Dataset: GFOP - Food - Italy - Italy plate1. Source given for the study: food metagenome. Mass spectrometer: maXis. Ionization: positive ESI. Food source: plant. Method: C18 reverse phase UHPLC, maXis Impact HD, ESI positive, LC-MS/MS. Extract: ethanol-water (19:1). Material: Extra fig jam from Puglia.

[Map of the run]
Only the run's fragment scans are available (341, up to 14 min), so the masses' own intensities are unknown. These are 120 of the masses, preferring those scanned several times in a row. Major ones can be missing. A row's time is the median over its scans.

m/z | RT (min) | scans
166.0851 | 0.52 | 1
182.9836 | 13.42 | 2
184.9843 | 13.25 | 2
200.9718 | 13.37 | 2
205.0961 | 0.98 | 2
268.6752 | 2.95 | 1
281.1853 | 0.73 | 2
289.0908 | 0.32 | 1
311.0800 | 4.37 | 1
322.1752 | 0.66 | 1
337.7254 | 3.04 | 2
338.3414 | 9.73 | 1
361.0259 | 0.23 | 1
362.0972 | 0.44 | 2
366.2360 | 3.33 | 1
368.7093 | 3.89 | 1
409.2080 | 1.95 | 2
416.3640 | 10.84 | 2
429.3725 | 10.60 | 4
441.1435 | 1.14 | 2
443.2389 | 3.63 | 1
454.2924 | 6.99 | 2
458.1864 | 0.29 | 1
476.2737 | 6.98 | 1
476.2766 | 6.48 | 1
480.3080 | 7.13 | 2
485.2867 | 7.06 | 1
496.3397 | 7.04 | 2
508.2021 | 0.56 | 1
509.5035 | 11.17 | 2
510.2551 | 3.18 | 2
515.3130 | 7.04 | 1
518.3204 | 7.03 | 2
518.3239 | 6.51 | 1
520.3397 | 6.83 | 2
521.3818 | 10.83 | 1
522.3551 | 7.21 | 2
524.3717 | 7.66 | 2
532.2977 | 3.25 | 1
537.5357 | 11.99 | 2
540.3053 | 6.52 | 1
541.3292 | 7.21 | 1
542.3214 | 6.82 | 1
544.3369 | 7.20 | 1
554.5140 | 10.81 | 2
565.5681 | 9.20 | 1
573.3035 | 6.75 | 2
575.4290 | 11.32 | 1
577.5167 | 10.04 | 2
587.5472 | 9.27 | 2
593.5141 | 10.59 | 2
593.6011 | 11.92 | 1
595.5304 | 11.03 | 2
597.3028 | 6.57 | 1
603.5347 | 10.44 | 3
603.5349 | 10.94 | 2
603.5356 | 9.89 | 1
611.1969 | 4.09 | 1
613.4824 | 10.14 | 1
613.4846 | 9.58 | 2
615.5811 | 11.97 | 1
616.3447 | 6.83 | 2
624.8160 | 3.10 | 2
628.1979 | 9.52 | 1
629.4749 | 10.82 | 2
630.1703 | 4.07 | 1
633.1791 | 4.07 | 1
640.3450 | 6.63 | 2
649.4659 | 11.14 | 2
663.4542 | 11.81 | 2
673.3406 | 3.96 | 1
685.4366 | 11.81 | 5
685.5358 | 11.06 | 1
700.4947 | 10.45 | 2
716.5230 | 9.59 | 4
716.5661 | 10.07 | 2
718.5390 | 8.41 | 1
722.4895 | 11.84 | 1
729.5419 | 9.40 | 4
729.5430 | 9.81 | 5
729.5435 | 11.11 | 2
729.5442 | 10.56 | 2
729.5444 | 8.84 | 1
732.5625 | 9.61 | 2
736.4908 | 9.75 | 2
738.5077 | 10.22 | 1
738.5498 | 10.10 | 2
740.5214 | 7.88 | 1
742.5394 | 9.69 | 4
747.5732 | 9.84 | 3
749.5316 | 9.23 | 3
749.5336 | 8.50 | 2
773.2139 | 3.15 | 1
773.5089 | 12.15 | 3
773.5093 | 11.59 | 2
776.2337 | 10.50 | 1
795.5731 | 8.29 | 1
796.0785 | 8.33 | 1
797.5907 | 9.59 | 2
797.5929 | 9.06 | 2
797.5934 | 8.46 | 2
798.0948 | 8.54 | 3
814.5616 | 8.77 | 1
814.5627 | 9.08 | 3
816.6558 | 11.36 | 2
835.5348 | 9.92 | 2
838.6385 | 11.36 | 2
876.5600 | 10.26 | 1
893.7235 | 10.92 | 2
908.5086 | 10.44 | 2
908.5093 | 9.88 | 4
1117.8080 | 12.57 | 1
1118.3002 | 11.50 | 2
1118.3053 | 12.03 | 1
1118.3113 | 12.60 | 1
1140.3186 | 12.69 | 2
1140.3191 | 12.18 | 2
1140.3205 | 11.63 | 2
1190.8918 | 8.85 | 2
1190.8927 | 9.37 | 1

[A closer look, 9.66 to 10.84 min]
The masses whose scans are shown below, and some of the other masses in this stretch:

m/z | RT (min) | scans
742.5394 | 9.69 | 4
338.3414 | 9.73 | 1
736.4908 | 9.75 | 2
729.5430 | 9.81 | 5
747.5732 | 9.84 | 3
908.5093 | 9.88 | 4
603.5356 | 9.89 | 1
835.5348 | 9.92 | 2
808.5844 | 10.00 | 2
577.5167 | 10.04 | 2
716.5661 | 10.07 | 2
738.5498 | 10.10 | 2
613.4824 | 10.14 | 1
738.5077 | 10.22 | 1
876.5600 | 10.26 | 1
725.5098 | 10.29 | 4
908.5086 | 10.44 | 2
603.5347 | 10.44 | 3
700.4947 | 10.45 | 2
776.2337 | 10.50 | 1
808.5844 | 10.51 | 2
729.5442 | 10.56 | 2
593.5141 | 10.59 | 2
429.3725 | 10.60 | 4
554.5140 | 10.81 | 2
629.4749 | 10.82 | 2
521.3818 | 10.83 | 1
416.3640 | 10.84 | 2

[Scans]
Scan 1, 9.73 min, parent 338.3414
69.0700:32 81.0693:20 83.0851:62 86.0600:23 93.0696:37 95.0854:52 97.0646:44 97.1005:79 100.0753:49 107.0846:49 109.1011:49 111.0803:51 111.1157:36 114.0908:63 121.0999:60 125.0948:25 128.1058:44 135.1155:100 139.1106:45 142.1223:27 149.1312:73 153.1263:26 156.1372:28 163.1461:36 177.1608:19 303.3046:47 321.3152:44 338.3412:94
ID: [M+H]+ of FA 22:1 amide, C22H43NO.
Peak assignments: m/z 338.3412 C22H44NO+ precursor; m/z 321.3152 C22H41O+; m/z 303.3046 C22H39+; m/z 163.1461 C12H19+; m/z 156.1372 C9H18NO+; m/z 153.1263 C10H17O+; m/z 149.1312 C11H17+; m/z 142.1223 C8H16NO+; m/z 139.1106 C9H15O+; m/z 135.1155 C10H15+; m/z 128.1058 C7H14NO+; m/z 125.0948 C8H13O+; m/z 121.0999 C9H13+; m/z 114.0908 C6H12NO+; m/z 111.1157 C8H15+; m/z 111.0803 C7H11O+; m/z 109.1011 C8H13+; m/z 107.0846 C8H11+; m/z 100.0753 C5H10NO+; m/z 97.1005 C7H13+; m/z 97.0646 C6H9O+; m/z 95.0854 C7H11+; m/z 93.0696 C7H9+; m/z 86.0600 C4H8NO+; m/z 83.0851 C6H11+; m/z 81.0693 C6H9+; m/z 69.0700 C5H9+

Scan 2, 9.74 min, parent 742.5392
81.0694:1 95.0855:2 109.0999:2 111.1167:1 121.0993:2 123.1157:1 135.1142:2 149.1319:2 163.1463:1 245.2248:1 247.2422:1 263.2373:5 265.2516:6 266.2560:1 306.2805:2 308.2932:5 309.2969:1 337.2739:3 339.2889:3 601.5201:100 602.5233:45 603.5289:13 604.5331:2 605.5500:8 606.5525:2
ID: [M+H]+ of PE 36:3, C41H76NO8P (rule-based lipid annotation).
Peak assignments: m/z 605.5500 C39H73O4+; m/z 308.2932 C20H38NO+; m/z 265.2516 C18H33O+

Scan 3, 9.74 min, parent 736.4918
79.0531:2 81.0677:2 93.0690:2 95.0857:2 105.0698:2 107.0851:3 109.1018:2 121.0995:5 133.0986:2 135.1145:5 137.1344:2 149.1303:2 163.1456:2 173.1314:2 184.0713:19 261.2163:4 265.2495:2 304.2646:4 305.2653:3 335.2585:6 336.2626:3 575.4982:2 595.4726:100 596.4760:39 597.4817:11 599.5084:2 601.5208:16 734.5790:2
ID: Composition C41H71NO8P+; not identified further. Likely class: Glycerophospholipids.
Peak assignments: m/z 184.0713 C5H15NO4P+; m/z 121.0995 C9H13+

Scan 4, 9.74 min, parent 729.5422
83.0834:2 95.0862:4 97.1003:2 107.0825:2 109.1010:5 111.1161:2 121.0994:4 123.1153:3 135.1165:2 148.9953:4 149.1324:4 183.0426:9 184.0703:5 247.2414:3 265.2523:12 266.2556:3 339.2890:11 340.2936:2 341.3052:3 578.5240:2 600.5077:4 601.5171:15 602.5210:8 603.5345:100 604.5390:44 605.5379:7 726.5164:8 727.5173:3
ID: C41H78O8P+; most likely C41H77O8P as [M+H]+. No structure assigned. Likely class: Glycerophospholipids.
Peak assignments: m/z 603.5345 C39H71O4+; m/z 601.5171 C39H69O4+; m/z 339.2890 C21H39O3+; m/z 265.2523 C18H33O+; m/z 183.0426 C12H7O2+; m/z 149.1324 C11H17+; m/z 109.1010 C8H13+

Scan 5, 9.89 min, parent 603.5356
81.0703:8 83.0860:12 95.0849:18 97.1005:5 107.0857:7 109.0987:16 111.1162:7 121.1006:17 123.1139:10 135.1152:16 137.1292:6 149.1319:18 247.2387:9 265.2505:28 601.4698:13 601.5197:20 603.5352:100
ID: Composition C39H71O4+; not identified further. Likely class: Glycerolipids.
Peak assignments: m/z 603.5352 C39H71O4+ precursor; m/z 265.2505 C18H33O+; m/z 247.2387 C18H31+; m/z 149.1319 C11H17+; m/z 135.1152 C10H15+; m/z 121.1006 C9H13+; m/z 111.1162 C8H15+; m/z 107.0857 C8H11+; m/z 97.1005 C7H13+; m/z 95.0849 C7H11+; m/z 83.0860 C6H11+; m/z 81.0703 C6H9+

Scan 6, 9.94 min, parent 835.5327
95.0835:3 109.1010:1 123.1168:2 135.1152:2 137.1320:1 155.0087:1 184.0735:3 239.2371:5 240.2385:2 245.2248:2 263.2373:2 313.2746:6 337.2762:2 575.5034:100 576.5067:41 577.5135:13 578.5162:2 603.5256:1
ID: C43H80O13P+; most likely C43H79O13P as [M+H]+. No structure assigned. Likely class: Glycerophospholipids.
Peak assignments: m/z 577.5135 C37H69O4+; m/z 575.5034 C37H67O4+; m/z 239.2371 C16H31O+

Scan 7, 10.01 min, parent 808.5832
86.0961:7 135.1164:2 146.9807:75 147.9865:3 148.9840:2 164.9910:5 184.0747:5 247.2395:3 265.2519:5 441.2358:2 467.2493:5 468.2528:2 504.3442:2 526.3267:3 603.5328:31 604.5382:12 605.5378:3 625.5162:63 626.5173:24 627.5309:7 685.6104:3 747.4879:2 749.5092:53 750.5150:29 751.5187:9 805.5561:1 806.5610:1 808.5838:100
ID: C44H84NNaO8P+; most likely C44H84NO8P as [M+Na]+. No structure assigned. Likely class: Glycerophospholipids.
Peak assignments: m/z 808.5838 C44H84NNaO8P+ precursor; m/z 750.5150 C41H76NaO8P+•; m/z 749.5092 C41H75NaO8P+; m/z 603.5328 C39H71O4+; m/z 467.2493 C23H41NaO6P+; m/z 265.2519 C18H33O+; m/z 184.0747 C12H10NO+; m/z 164.9910 C2H7NaO5P+; m/z 146.9807 C2H5NaO4P+; m/z 86.0961 C5H12N+

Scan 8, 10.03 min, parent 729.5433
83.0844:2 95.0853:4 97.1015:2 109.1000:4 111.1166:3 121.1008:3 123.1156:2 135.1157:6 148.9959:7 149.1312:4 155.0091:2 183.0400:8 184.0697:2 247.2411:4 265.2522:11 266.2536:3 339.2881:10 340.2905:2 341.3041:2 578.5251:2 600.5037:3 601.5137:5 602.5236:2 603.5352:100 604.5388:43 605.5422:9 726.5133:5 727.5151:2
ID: Composition C41H78O8P+; not identified further.

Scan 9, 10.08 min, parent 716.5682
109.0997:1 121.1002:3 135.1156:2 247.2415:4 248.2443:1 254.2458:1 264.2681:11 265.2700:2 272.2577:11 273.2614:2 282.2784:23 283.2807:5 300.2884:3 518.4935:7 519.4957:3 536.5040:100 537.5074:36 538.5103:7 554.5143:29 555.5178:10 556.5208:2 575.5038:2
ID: Composition C40H78NO9+; not identified further. Likely class: Sphingolipids.
Peak assignments: m/z 554.5143 C34H68NO4+; m/z 536.5040 C34H66NO3+; m/z 518.4935 C34H64NO2+; m/z 282.2784 C18H36NO+; m/z 272.2577 C16H34NO2+; m/z 264.2681 C18H34N+; m/z 247.2415 C18H31+

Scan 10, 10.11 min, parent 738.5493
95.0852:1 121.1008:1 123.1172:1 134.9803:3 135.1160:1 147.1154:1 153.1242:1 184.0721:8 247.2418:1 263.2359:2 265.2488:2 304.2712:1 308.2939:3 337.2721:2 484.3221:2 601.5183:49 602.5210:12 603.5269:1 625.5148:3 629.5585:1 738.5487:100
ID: [M+Na]+ of HexCer 34:1;O3, C40H77NO9. Another ion of the same compound would help confirm this.
Peak assignments: m/z 738.5487 C40H77NNaO9+ precursor; m/z 601.5183 C39H69O4+; m/z 308.2939 C20H38NO+; m/z 265.2488 C16H34NaO+; m/z 263.2359 C18H31O+

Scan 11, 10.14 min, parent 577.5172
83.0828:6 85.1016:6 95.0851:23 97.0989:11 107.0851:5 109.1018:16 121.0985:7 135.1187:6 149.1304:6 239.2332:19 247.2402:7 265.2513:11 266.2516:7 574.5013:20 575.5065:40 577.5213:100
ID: Low-mass fragments fit 107.0851 C8H11+, 95.0851 C7H11+, 85.1016 C6H13+. Formula: undetermined. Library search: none.

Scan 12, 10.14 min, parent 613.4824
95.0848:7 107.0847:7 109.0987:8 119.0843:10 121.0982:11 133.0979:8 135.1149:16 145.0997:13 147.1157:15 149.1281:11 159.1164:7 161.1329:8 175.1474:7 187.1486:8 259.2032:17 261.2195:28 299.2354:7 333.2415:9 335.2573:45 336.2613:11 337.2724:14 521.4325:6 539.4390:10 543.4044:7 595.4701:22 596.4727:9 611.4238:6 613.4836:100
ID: C39H65O5+; most likely C39H64O5 as [M+H]+. No structure assigned. Likely class: Glycerolipids.
Peak assignments: m/z 613.4836 C39H65O5+ precursor; m/z 595.4701 C39H63O4+; m/z 543.4044 C34H55O5+; m/z 539.4390 C36H59O3+; m/z 521.4325 C36H57O2+; m/z 337.2724 C21H37O3+; m/z 335.2573 C21H35O3+; m/z 333.2415 C21H33O3+; m/z 299.2354 C21H31O+; m/z 261.2195 C18H29O+; m/z 259.2032 C18H27O+; m/z 175.1474 C13H19+; m/z 159.1164 C12H15+; m/z 147.1157 C11H15+; m/z 145.0997 C11H13+; m/z 135.1149 C10H15+; m/z 119.0843 C9H11+; m/z 107.0847 C8H11+; m/z 95.0848 C7H11+

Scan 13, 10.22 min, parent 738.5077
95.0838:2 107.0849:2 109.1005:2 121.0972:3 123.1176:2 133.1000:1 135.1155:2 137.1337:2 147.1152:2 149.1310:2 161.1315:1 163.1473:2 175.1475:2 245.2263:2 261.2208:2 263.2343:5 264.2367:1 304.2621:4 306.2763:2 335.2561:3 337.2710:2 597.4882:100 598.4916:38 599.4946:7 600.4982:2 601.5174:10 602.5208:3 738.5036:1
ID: Fragments are those of a phosphatidylethanolamine. Mass fits PE 36:5, C41H72NO8P, as [M+H]+. Sum composition; the individual chains are not resolved.
Peak assignments: m/z 738.5036 C41H73NO8P+ precursor; m/z 601.5174 C39H69O4+; m/z 597.4882 C39H65O4+; m/z 263.2343 C18H31O+

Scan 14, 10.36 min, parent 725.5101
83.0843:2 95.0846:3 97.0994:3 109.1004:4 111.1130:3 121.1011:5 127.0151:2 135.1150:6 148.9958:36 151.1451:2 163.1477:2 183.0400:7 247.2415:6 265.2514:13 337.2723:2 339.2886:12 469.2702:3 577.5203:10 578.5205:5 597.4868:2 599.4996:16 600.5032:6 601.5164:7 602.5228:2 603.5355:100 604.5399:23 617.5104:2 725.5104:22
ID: Ion formula probably C41H74O8P+. Another ion of the same compound would help confirm this.

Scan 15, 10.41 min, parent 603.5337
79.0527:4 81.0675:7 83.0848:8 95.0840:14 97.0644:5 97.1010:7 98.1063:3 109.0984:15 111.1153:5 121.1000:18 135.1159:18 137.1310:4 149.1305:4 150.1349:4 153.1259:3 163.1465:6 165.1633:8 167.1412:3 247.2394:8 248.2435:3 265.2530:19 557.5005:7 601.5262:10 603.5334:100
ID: Composition C39H71O4+; not identified further. Likely class: Glycerolipids.
Peak assignments: m/z 247.2394 C18H31+; m/z 167.1412 C11H19O+; m/z 165.1633 C12H21+; m/z 163.1465 C12H19+; m/z 153.1259 C10H17O+; m/z 149.1305 C11H17+; m/z 137.1310 C10H17+; m/z 135.1159 C10H15+; m/z 121.1000 C9H13+; m/z 111.1153 C8H15+; m/z 97.1010 C7H13+; m/z 97.0644 C6H9O+; m/z 95.0840 C7H11+; m/z 83.0848 C6H11+; m/z 79.0527 C6H7+

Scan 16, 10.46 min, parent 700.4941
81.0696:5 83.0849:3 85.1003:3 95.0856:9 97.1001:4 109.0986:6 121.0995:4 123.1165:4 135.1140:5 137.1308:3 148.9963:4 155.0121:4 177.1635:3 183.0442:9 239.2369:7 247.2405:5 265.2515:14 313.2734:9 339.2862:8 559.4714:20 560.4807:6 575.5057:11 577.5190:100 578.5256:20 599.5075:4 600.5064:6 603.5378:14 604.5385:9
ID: Ion formula probably C38H71NO8P+. A better scan would help confirm this.
Peak assignments: m/z 600.5064 C35H71NO4P+; m/z 577.5190 C37H69O4+; m/z 559.4714 C36H63O4+; m/z 339.2862 C21H39O3+; m/z 313.2734 C19H37O3+; m/z 265.2515 C18H33O+; m/z 247.2405 C18H31+; m/z 239.2369 C16H31O+; m/z 123.1165 C9H15+; m/z 97.1001 C7H13+; m/z 95.0856 C7H11+; m/z 81.0696 C6H9+

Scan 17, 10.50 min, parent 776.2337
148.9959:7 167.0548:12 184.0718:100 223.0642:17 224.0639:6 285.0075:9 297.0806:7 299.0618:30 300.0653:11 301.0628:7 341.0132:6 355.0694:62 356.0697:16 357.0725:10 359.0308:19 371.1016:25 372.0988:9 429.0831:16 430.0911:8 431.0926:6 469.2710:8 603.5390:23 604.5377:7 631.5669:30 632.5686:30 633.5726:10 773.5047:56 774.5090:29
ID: Reads as siloxane background ion. A better scan would help confirm this.

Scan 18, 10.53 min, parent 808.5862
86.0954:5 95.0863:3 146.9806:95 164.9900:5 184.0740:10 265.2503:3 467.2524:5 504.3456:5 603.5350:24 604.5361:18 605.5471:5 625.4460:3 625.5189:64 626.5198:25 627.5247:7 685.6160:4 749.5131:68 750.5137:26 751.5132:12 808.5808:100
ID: C44H84NNaO8P+; most likely C44H84NO8P as [M+Na]+. No structure assigned. Likely class: Glycerophospholipids.
Peak assignments: m/z 808.5808 C44H84NNaO8P+ precursor; m/z 625.5189 C41H69O4+; m/z 467.2524 C23H41NaO6P+; m/z 146.9806 C2H5NaO4P+; m/z 86.0954 C5H12N+

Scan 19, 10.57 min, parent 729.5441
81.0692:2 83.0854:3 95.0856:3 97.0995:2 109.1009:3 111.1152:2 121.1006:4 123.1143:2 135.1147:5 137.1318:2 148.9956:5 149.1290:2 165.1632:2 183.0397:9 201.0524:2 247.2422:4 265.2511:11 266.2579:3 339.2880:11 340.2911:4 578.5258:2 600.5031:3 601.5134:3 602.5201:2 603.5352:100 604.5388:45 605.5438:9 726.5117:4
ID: Composition C41H78O8P+; not identified further.

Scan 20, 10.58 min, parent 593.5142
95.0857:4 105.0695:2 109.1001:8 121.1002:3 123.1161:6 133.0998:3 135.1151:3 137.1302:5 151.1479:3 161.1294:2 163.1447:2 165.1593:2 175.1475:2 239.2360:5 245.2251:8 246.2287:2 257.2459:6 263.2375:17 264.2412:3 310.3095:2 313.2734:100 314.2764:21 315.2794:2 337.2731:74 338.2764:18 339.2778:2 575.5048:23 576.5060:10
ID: C37H69O5+; most likely C37H68O5 as [M+H]+. No structure assigned. Likely class: Glycerolipids.
Peak assignments: m/z 337.2731 C21H37O3+; m/z 313.2734 C19H37O3+; m/z 257.2459 C16H33O2+; m/z 245.2251 C18H29+; m/z 239.2360 C16H31O+; m/z 123.1161 C9H15+; m/z 109.1001 C8H13+

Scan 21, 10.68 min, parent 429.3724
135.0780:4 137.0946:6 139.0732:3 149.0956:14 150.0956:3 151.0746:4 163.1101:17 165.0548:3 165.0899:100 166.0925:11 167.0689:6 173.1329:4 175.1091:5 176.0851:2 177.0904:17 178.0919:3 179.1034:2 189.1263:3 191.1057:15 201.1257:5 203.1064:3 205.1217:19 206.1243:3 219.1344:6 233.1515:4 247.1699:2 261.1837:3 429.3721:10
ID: C29H49O2+; most likely C29H48O2 as [M+H]+. No structure assigned. Likely class: Prenol lipids.
Peak assignments: m/z 429.3721 C29H49O2+ precursor; m/z 233.1515 C15H21O2+; m/z 205.1217 C13H17O2+; m/z 201.1257 C14H17O+; m/z 191.1057 C12H15O2+; m/z 177.0904 C11H13O2+; m/z 165.0899 C10H13O2+; m/z 163.1101 C11H15O+; m/z 151.0746 C9H11O2+; m/z 149.0956 C10H13O+; m/z 137.0946 C9H13O+

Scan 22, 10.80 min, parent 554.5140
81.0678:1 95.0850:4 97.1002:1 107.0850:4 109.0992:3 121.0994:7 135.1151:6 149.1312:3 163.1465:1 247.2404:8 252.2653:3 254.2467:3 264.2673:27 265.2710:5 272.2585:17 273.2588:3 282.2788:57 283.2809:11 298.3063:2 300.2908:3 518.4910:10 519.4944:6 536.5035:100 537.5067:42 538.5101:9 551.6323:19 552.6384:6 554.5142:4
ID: C34H68NO4+; most likely C34H67NO4 as [M+H]+. No structure assigned. Likely class: Sphingolipids.
Peak assignments: m/z 554.5142 C34H68NO4+ precursor; m/z 536.5035 C34H66NO3+; m/z 518.4910 C34H64NO2+; m/z 282.2788 C18H36NO+; m/z 272.2585 C16H34NO2+; m/z 264.2673 C18H34N+; m/z 247.2404 C18H31+; m/z 135.1151 C10H15+; m/z 121.0994 C9H13+

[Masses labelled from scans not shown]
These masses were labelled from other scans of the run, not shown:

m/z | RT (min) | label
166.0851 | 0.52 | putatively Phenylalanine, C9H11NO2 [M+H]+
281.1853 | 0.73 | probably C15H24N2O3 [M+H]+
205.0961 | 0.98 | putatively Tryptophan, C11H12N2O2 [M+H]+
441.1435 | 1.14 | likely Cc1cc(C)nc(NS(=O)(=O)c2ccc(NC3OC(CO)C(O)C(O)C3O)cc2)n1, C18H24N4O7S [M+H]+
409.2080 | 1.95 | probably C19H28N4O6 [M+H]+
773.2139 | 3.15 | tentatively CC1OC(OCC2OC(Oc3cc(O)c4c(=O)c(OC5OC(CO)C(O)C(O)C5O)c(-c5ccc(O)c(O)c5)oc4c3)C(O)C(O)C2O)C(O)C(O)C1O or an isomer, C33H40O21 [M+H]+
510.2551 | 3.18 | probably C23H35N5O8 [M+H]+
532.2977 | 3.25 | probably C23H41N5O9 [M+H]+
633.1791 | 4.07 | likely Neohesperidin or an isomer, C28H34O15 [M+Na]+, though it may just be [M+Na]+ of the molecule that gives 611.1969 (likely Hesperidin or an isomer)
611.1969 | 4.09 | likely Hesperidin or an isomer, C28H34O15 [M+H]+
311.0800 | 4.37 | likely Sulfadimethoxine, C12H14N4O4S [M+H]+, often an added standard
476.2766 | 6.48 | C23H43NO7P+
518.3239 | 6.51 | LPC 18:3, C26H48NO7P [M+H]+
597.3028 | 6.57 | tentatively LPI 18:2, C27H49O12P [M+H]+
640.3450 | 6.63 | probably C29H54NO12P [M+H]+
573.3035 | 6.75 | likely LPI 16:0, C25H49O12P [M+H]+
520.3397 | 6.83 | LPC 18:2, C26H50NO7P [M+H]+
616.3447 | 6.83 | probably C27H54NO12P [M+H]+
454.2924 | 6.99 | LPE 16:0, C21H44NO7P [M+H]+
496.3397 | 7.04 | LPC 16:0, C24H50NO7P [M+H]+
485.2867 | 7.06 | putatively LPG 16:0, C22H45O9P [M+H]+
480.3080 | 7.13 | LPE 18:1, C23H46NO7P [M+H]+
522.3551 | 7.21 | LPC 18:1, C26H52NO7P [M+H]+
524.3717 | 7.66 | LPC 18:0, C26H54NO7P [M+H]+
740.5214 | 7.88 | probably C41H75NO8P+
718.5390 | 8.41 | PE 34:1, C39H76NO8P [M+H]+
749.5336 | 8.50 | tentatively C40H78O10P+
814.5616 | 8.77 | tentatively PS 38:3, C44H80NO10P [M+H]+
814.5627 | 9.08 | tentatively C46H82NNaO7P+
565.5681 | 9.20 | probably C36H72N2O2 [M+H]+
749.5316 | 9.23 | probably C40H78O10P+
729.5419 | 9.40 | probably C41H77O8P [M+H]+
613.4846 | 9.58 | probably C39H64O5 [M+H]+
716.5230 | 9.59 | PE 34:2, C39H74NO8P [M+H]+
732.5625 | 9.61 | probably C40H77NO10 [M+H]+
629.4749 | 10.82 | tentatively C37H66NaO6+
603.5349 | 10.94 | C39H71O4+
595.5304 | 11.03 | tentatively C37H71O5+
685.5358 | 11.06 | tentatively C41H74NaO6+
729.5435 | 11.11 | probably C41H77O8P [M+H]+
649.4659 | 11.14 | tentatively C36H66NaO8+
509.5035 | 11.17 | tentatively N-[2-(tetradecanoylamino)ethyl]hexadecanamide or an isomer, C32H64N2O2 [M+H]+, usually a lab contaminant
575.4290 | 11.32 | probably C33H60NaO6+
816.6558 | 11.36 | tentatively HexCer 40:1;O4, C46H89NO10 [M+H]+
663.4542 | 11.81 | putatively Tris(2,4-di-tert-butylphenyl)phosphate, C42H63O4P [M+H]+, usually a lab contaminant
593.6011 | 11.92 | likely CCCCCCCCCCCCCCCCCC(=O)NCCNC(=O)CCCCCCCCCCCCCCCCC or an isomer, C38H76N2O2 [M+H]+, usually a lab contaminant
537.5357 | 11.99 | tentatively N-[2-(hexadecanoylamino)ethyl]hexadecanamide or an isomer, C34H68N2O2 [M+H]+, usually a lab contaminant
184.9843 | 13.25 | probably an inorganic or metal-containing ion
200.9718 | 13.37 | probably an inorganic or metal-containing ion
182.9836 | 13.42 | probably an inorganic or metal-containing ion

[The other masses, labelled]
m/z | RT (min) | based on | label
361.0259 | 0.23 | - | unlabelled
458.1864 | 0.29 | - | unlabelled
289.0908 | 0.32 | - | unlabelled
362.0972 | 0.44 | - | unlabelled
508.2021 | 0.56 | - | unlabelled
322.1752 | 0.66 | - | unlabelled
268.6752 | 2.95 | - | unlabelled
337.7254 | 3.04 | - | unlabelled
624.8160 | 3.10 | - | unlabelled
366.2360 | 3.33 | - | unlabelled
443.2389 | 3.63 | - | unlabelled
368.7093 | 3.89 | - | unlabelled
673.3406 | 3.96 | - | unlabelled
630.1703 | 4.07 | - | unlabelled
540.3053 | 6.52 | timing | probably [M+Na]+ of the molecule that gives 518.3239 (LPC 18:3)
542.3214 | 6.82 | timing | probably [M+Na]+ of the molecule that gives 520.3397 (LPC 18:2)
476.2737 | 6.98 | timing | probably [M+Na]+ of the molecule that gives 454.2924 (LPE 16:0)
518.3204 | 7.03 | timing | probably [M+Na]+ of the molecule that gives 496.3397 (LPC 16:0)
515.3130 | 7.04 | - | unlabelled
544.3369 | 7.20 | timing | probably [M+Na]+ of the molecule that gives 522.3551 (LPC 18:1)
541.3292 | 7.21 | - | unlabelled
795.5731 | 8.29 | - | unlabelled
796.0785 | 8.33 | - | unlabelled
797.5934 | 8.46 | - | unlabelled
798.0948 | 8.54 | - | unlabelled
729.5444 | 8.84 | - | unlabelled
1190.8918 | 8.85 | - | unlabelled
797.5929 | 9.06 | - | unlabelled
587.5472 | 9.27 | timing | probably [M+Na]+ of the molecule that gives 565.5681 (C36H72N2O2)
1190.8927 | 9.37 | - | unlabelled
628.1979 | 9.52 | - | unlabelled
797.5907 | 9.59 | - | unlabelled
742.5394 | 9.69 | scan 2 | PE 36:3, C41H76NO8P [M+H]+
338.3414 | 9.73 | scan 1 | FA 22:1 amide, C22H43NO [M+H]+, usually a lab contaminant
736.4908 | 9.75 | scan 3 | C41H71NO8P+
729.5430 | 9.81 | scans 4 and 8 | probably C41H77O8P [M+H]+
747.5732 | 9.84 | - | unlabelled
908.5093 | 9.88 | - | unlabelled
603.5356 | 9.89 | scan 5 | C39H71O4+
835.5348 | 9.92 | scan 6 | probably C43H79O13P [M+H]+
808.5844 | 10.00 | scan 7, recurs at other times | probably C44H84NO8P [M+Na]+ (perhaps background, or a peak's tail)
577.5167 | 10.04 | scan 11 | unlabelled
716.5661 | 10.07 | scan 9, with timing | probably [M+H]+ of the molecule that gives 738.5498 (likely HexCer 34:1;O3)
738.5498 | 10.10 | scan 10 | likely HexCer 34:1;O3, C40H77NO9 [M+Na]+
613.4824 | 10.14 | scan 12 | probably C39H64O5 [M+H]+
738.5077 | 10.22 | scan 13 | PE 36:5, C41H72NO8P [M+H]+
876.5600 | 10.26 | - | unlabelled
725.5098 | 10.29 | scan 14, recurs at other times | tentatively C41H74O8P+ (perhaps background, or a peak's tail)
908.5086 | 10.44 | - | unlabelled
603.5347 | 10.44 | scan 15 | C39H71O4+
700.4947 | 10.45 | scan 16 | tentatively C38H71NO8P+
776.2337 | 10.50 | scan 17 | probably a siloxane background ion
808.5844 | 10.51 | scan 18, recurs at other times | probably C44H84NO8P [M+Na]+ (perhaps background, or a peak's tail)
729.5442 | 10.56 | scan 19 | probably C41H78O8P+
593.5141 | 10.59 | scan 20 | probably C37H68O5 [M+H]+
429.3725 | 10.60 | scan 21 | probably C29H48O2 [M+H]+
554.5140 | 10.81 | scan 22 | probably C34H67NO4 [M+H]+
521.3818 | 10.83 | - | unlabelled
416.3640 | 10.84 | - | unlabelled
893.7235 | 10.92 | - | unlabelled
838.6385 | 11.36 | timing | probably [M+Na]+ of the molecule that gives 816.6558 (tentatively HexCer 40:1;O4)
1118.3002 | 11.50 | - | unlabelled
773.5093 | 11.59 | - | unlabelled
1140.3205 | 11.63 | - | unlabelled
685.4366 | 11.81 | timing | probably [M+Na]+ of the molecule that gives 663.4542 (putatively Tris(2,4-di-tert-butylphenyl)phosphate), usually a lab contaminant
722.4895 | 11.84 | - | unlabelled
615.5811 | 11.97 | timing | probably [M+Na]+ of the molecule that gives 593.6011 (C38H76N2O2), usually a lab contaminant
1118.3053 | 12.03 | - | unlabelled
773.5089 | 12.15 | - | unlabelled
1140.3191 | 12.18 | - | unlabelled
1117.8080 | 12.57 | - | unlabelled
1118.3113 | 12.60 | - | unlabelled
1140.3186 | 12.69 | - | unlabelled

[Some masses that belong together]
- At 6.51 min, 2 masses probably come from one molecule, LPC 18:3 (C26H48NO7P): 518.3239 [M+H]+ and 540.3053 [M+Na]+.
- At 6.83 min, 2 masses probably come from one molecule, LPC 18:2 (C26H50NO7P): 520.3397 [M+H]+ and 542.3214 [M+Na]+.
- At 6.99 min, 2 masses probably come from one molecule, LPE 16:0 (C21H44NO7P): 454.2924 [M+H]+ and 476.2737 [M+Na]+.
- At 7.04 min, 2 masses probably come from one molecule, LPC 16:0 (C24H50NO7P): 496.3397 [M+H]+ and 518.3204 [M+Na]+.
- At 7.21 min, 2 masses probably come from one molecule, LPC 18:1 (C26H52NO7P): 522.3551 [M+H]+ and 544.3369 [M+Na]+.
- At 9.20 min, 2 masses probably come from one molecule, C36H72N2O2: 565.5681 [M+H]+ and 587.5472 [M+Na]+.
- At 10.10 min, 2 masses probably come from one molecule, likely HexCer 34:1;O3 (C40H77NO9): 738.5498 [M+Na]+ and 716.5661 [M+H]+.
- At 11.36 min, 2 masses probably come from one molecule, tentatively HexCer 40:1;O4 (C46H89NO10): 816.6558 [M+H]+ and 838.6385 [M+Na]+.
- At 11.81 min, 2 masses probably come from one molecule, putatively Tris(2,4-di-tert-butylphenyl)phosphate (C42H63O4P), usually a lab contaminant: 663.4542 [M+H]+ and 685.4366 [M+Na]+.
- At 11.92 min, 2 masses probably come from one molecule, likely CCCCCCCCCCCCCCCCCC(=O)NCCNC(=O)CCCCCCCCCCCCCCCCC or an isomer (C38H76N2O2), usually a lab contaminant: 593.6011 [M+H]+ and 615.5811 [M+Na]+.